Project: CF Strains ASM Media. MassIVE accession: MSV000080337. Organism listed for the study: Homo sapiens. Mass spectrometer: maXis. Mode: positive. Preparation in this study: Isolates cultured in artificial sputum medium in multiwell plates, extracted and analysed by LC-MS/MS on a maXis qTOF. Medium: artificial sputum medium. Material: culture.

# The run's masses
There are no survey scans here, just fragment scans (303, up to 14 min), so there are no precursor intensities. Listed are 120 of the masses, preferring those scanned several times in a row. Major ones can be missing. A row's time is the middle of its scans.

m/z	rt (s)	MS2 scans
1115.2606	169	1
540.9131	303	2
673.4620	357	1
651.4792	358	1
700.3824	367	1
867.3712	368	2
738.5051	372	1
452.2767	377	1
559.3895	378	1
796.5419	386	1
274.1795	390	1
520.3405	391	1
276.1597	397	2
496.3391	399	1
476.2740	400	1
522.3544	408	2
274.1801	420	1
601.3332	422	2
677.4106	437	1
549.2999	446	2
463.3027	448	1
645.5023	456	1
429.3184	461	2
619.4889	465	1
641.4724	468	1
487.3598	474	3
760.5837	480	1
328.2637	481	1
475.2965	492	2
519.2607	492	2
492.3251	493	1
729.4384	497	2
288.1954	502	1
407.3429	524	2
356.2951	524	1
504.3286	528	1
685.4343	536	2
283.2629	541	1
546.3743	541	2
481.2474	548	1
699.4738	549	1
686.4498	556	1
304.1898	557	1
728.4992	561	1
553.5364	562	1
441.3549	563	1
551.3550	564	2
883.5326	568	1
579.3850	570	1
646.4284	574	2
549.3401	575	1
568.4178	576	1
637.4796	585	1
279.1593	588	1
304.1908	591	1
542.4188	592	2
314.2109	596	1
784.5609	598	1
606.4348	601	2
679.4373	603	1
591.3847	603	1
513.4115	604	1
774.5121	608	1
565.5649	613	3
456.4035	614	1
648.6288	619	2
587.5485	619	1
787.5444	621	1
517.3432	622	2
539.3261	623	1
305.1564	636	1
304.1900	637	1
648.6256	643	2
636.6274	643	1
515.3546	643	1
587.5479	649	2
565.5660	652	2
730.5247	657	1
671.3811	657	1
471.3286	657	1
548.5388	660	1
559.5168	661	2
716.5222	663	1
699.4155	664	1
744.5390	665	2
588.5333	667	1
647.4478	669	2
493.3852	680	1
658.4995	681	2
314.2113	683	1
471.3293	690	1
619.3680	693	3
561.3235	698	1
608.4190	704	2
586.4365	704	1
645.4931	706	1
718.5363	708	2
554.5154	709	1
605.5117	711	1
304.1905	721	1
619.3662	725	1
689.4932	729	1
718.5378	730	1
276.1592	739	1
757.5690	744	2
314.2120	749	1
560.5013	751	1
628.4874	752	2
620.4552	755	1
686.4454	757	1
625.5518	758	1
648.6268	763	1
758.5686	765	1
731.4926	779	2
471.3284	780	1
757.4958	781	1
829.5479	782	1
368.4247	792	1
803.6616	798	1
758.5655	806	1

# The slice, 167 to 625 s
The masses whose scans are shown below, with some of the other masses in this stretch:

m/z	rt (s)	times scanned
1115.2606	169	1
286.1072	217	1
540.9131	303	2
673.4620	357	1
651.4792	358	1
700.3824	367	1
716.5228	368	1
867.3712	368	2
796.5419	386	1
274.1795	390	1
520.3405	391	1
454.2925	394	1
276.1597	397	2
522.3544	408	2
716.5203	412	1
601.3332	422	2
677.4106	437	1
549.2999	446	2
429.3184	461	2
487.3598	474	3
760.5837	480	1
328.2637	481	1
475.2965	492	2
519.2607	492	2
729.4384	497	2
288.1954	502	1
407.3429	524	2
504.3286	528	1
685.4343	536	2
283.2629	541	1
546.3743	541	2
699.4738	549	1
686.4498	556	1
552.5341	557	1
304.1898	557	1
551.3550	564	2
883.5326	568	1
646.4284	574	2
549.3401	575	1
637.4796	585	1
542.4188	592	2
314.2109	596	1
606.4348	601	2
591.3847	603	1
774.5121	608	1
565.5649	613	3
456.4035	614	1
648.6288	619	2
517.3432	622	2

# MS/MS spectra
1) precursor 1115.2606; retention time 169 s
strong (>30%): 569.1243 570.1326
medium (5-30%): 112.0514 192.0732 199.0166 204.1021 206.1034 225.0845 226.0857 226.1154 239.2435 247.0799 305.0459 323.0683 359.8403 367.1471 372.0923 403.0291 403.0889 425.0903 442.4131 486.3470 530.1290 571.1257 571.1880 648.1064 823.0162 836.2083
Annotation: Best ion formula, uncertain: C40H54N8NaO24P2+. Another ion of the same compound would help confirm this. Much of the strong signal is not assigned to this ion.

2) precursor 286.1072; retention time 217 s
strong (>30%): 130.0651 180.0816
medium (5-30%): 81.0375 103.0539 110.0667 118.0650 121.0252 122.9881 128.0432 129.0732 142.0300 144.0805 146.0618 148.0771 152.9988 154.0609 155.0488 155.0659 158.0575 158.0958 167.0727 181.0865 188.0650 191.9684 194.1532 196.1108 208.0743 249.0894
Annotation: Ion C16H16NO4+, likely [M+H]+ of C16H15NO4; structure open.
Peaks:
  103.0539 C8H7+
  118.0650 C8H8N+
  130.0651 C9H8N+
  144.0805 C10H10N+
  155.0488 C11H7O+
  158.0958 C11H12N+
  180.0816 C13H10N+
  196.1108 C14H14N+ loss of C2H2O4
  208.0743 C14H10NO+ loss of C2H6O3
Chance of each structure for C16H15NO4 [M+H]+:
  2-[2-(N-methoxycarbonylanilino)phenyl]acetic acid, COC(=O)N(c1ccccc1)c1ccccc1CC(=O)O 0.07
  COC(=O)C1=C(C)C(Cc2c[nH]c3ccccc23)OC1=O 0.05
  something else 0.88

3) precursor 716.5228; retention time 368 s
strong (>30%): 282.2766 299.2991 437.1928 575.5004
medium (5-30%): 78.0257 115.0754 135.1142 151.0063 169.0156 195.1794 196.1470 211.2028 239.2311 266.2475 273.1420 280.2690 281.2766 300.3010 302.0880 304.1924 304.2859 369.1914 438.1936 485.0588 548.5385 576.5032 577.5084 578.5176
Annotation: Level 3: PE 34:2 | C39H74NO8P | [M+H]+.
Peaks:
  115.0754 C6H11O2+
  266.2475 C17H32NO+
  304.1924 C18H26NO3+
  304.2859 C17H38NO3+
  548.5385 C36H70NO2+
  575.5004 C37H67O4+
  578.5176 C36H68NO4+

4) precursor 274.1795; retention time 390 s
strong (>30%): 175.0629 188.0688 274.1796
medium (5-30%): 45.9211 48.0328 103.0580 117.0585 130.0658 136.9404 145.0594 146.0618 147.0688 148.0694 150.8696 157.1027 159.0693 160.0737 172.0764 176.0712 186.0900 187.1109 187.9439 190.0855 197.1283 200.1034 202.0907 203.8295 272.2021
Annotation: Ion C17H24NO2+, likely [M+H]+ of C17H23NO2; structure open.

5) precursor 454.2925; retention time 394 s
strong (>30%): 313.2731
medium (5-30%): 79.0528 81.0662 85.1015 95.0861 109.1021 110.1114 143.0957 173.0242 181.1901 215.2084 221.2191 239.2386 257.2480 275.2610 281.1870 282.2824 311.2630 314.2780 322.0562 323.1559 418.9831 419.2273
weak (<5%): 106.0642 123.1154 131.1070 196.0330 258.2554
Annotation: Level 3: LPE 16:0 | C21H44NO7P | [M+H]+.
Peaks:
  85.1015 C6H13+
  95.0861 C7H11+
  106.0642 C7H8N+
  109.1021 C8H13+
  131.1070 C7H15O2+
  239.2386 C16H31O+
  257.2480 C16H33O2+
  281.1870 C13H30O4P+
  313.2731 C19H37O3+

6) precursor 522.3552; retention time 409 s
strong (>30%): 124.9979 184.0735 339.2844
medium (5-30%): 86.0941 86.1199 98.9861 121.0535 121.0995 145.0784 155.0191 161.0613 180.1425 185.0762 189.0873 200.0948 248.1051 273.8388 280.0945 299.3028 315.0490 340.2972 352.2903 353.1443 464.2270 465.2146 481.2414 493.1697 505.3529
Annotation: Best ion formula, uncertain: C26H53NO7P+.

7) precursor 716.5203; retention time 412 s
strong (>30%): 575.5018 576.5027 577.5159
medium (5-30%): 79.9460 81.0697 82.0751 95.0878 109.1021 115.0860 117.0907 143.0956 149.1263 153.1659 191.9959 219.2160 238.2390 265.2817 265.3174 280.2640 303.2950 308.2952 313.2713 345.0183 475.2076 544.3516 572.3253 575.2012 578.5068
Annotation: Lipid: PE 34:2 (C39H74NO8P, [M+H]+). Only the total of carbons and double bonds is known.
Peaks:
  81.0697 C6H9+
  109.1021 C8H13+
  117.0907 C6H13O2+
  280.2640 C18H34NO+
  308.2952 C20H38NO+
  313.2713 C19H37O3+
  575.5018 C37H67O4+

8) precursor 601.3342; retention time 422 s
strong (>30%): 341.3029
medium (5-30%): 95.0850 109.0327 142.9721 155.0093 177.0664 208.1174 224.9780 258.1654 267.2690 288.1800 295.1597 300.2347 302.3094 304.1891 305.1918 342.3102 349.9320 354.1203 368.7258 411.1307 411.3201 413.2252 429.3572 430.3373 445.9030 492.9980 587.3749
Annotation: A weak lead: LPI 18:0, C27H53O12P, [M+H]+. A better scan would help confirm this.
Peaks:
  95.0850 C7H11+
  155.0093 C3H8O5P+
  177.0664 C7H14O3P+
  224.9780 C5H6O8P+
  267.2690 C18H35O+
  305.1918 C22H25O+
  341.3029 C21H41O3+
  411.3201 C21H48O5P+
  429.3572 C25H49O5+

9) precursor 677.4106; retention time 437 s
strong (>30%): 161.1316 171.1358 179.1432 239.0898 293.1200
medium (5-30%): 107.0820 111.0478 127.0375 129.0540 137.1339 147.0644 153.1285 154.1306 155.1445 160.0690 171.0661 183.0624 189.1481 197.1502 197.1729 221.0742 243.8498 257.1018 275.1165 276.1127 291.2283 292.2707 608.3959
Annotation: Best ion formula, uncertain: C34H61O13+.

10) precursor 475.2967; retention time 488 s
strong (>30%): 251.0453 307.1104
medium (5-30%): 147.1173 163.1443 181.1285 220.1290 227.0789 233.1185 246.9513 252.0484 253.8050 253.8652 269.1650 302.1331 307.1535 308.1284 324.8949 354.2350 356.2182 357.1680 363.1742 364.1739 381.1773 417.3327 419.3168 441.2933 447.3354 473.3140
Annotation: Best ion formula, uncertain: C28H44O4P+. Likely class: Organic phosphoric acids and derivatives.
Peaks:
  147.1173 C11H15+
  251.0453 C12H12O4P+
  307.1104 C16H20O4P+
  363.1742 C20H28O4P+
Chance of each structure for C28H43O4P [M+H]+:
  CC(C)(C)CC(C)(C)c1ccc(OP(=O)(O)Oc2ccc(C(C)(C)CC(C)(C)C)cc2)cc1 0.29
  bis(4-tert-butylphenyl) 2-ethylhexyl phosphate, CCCCC(CC)COP(=O)(Oc1ccc(C(C)(C)C)cc1)Oc1ccc(C(C)(C)C)cc1 0.17
  bis(2,4-ditert-butylphenyl) hydrogen phosphate, CC(C)(C)c1ccc(OP(=O)(O)Oc2ccc(C(C)(C)C)cc2C(C)(C)C)c(C(C)(C)C)c1 0.06
  bis(4-octylphenyl) hydrogen phosphate, CCCCCCCCc1ccc(OP(=O)(O)Oc2ccc(CCCCCCCC)cc2)cc1 0.04
  something else 0.44

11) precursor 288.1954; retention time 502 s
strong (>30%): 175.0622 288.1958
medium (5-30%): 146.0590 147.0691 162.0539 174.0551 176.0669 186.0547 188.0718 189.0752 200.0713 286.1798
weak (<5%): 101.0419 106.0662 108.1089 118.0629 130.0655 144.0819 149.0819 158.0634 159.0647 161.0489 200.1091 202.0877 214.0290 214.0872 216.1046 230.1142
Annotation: The ion is C18H26NO2+. Likely class: Quinolines and derivatives.
Peaks:
  146.0590 C9H8NO+
  162.0539 C9H8NO2+
  174.0551 C10H8NO2+
  188.0718 C11H10NO2+
  202.0877 C12H12NO2+ loss of C6H14
  288.1958 precursor

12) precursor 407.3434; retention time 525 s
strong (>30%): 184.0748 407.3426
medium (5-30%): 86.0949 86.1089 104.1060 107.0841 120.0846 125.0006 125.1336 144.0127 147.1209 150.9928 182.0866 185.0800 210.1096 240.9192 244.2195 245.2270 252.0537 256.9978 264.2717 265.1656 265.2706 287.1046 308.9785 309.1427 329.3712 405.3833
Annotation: Small ions: 125.1336 C9H17+, 104.1060 C5H14NO+. No formula scored well. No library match.

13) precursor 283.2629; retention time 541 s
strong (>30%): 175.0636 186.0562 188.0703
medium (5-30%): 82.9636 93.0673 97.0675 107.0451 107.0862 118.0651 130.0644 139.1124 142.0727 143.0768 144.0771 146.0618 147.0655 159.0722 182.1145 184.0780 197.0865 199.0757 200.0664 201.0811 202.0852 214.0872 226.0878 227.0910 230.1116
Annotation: Best ion formula, uncertain: C18H35O2+. Much of the strong signal is not assigned to this ion.

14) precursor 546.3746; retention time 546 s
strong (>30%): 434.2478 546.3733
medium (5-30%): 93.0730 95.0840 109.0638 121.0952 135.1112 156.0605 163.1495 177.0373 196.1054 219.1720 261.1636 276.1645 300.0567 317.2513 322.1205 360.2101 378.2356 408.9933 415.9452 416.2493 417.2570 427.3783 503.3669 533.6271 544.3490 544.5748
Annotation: Mass differences fit HNCO to 503.3669. Small ions: 163.1495 C12H19+. No formula scored well. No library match.

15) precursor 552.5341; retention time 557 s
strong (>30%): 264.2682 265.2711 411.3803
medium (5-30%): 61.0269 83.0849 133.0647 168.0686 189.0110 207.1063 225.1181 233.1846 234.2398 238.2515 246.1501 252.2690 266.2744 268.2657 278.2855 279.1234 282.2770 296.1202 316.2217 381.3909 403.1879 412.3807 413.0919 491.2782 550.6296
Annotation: ceramide; Cer 18:1;O2/17:0; C35H69NO3; [M+H]+.
Peaks:
  83.0849 C6H11+
  133.0647 C9H9O+
  238.2515 C16H32N+
  252.2690 C17H34N+
  264.2682 C18H34N+
  268.2657 C17H34NO+
  278.2855 C19H36N+
  282.2770 C18H36NO+
  411.3803 C26H51O3+

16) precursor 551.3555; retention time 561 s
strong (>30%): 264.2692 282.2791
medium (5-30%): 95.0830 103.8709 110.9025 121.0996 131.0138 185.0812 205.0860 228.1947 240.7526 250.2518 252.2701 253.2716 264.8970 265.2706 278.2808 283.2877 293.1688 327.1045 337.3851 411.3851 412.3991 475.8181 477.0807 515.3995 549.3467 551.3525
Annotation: Best ion formula, uncertain: C29H52NaO8+. A better scan would help confirm this. Much of the strong signal is not assigned to this ion.

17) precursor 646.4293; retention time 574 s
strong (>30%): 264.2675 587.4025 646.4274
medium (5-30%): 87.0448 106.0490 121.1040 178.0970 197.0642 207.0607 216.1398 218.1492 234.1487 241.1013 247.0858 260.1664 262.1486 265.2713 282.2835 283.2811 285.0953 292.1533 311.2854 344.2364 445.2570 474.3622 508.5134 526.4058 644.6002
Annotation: Small ions: 106.0490 C3H8NO3+, 87.0448 C4H7O2+. No formula scored well. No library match.

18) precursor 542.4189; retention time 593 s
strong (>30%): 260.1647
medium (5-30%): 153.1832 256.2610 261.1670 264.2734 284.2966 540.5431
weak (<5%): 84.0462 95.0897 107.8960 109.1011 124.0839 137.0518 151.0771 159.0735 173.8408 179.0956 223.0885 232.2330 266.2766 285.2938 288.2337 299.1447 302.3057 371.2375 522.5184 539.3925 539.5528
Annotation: Best ion formula, uncertain: C34H56NO4+.
Peaks:
  109.1011 C8H13+
  260.1647 C16H22NO2+
  284.2966 C18H38NO+

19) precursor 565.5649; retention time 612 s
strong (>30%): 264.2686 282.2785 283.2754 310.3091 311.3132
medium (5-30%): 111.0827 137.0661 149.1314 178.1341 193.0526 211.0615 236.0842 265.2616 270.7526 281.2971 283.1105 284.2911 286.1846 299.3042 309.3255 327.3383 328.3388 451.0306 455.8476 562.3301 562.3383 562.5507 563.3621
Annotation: Best ion formula, uncertain: C36H73N2O2+.
Peaks:
  149.1314 C11H17+
  264.2686 C18H34N+
  265.2616 C17H33N2+
  281.2971 C18H37N2+
  282.2785 C18H36NO+
  283.2754 C17H35N2O+
  299.3042 C18H39N2O+
  309.3255 C20H41N2+
  310.3091 C20H40NO+
  327.3383 C20H43N2O+
Chance of each structure for C36H72N2O2 [M+H]+:
  N-[2-(hexadecanoylamino)ethyl]octadecanamide, CCCCCCCCCCCCCCCCCC(=O)NCCNC(=O)CCCCCCCCCCCCCCC 0.20
  N-[4-(hexadecanoylamino)butyl]hexadecanamide, CCCCCCCCCCCCCCCC(=O)NCCCCNC(=O)CCCCCCCCCCCCCCC 0.05
  something else 0.75

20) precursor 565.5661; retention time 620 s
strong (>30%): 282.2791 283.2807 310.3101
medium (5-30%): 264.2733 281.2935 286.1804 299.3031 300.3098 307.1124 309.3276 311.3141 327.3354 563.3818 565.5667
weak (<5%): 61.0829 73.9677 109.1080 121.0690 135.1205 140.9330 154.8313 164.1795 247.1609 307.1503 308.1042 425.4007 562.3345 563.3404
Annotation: [M+H]+ of C36H72N2O2; probably N-[2-(hexadecanoylamino)ethyl]octadecanamide, CCCCCCCCCCCCCCCCCC(=O)NCCNC(=O)CCCCCCCCCCCCCCC or a near isomer. Likely class: Fatty Acyls. A better scan would help confirm this.
Peaks:
  281.2935 C18H37N2+
  282.2791 C18H36NO+
  309.3276 C20H41N2+
  310.3101 C20H40NO+
  327.3354 C20H43N2O+
  565.5667 precursor

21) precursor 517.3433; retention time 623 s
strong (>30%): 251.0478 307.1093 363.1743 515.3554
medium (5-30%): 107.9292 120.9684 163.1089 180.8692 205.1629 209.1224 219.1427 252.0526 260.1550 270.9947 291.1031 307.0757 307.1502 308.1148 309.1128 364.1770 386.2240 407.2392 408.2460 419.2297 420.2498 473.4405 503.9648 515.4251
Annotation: Ion C31H50O4P+, likely [M+H]+ of C31H49O4P; structure open. Likely class: Organic phosphoric acids and derivatives. A better scan would help confirm this.
Peaks:
  120.9684 C2H2O4P+
  307.1093 C16H20O4P+
  363.1743 C20H28O4P+
Chance of each structure for C31H49O4P [M+H]+:
  CC(C)OP(=O)(Oc1ccc(C(C)(C)C)cc1C(C)(C)C)Oc1ccc(C(C)(C)C)cc1C(C)(C)C (in silico) 0.13
  CCCOP(=O)(Oc1ccc(C(C)(C)C)cc1C(C)(C)C)Oc1ccc(C(C)(C)C)cc1C(C)(C)C (in silico) 0.06
  something else 0.81

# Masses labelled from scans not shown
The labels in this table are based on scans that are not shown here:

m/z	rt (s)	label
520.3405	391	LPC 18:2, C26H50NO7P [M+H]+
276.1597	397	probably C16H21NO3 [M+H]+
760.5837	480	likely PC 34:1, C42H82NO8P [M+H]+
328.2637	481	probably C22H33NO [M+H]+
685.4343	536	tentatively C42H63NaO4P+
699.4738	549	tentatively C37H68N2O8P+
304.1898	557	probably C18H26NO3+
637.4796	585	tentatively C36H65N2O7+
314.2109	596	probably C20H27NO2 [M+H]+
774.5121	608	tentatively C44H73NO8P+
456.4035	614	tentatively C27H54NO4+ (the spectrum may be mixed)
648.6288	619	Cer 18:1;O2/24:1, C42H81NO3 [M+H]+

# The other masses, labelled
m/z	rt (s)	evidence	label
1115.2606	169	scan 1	tentatively C40H54N8NaO24P2+ (the spectrum may be mixed)
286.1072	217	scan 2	probably C16H15NO4 [M+H]+
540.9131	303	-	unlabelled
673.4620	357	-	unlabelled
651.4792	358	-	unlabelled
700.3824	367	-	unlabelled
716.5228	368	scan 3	PE 34:2, C39H74NO8P [M+H]+
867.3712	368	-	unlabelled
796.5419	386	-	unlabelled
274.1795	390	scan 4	probably C17H23NO2 [M+H]+
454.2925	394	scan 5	LPE 16:0, C21H44NO7P [M+H]+
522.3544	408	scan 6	tentatively C26H53NO7P+
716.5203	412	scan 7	PE 34:2, C39H74NO8P [M+H]+
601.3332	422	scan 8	tentatively LPI 18:0, C27H53O12P [M+H]+
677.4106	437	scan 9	tentatively C34H61O13+
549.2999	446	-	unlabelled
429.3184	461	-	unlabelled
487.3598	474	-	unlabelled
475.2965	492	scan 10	tentatively C28H44O4P+
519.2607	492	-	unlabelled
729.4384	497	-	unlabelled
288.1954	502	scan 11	C18H26NO2+
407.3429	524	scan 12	unlabelled
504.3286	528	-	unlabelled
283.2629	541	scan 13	tentatively C18H35O2+ (the spectrum may be mixed)
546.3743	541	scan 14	unlabelled
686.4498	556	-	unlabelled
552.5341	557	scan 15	Cer 18:1;O2/17:0, C35H69NO3 [M+H]+
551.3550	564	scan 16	tentatively C29H52NaO8+ (the spectrum may be mixed)
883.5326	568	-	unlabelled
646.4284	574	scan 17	unlabelled
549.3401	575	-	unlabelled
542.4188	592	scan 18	tentatively C34H56NO4+
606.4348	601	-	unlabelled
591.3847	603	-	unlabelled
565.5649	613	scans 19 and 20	likely N-[2-(hexadecanoylamino)ethyl]octadecanamide or an isomer, C36H72N2O2 [M+H]+, usually a lab contaminant
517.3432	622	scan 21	probably C31H49O4P [M+H]+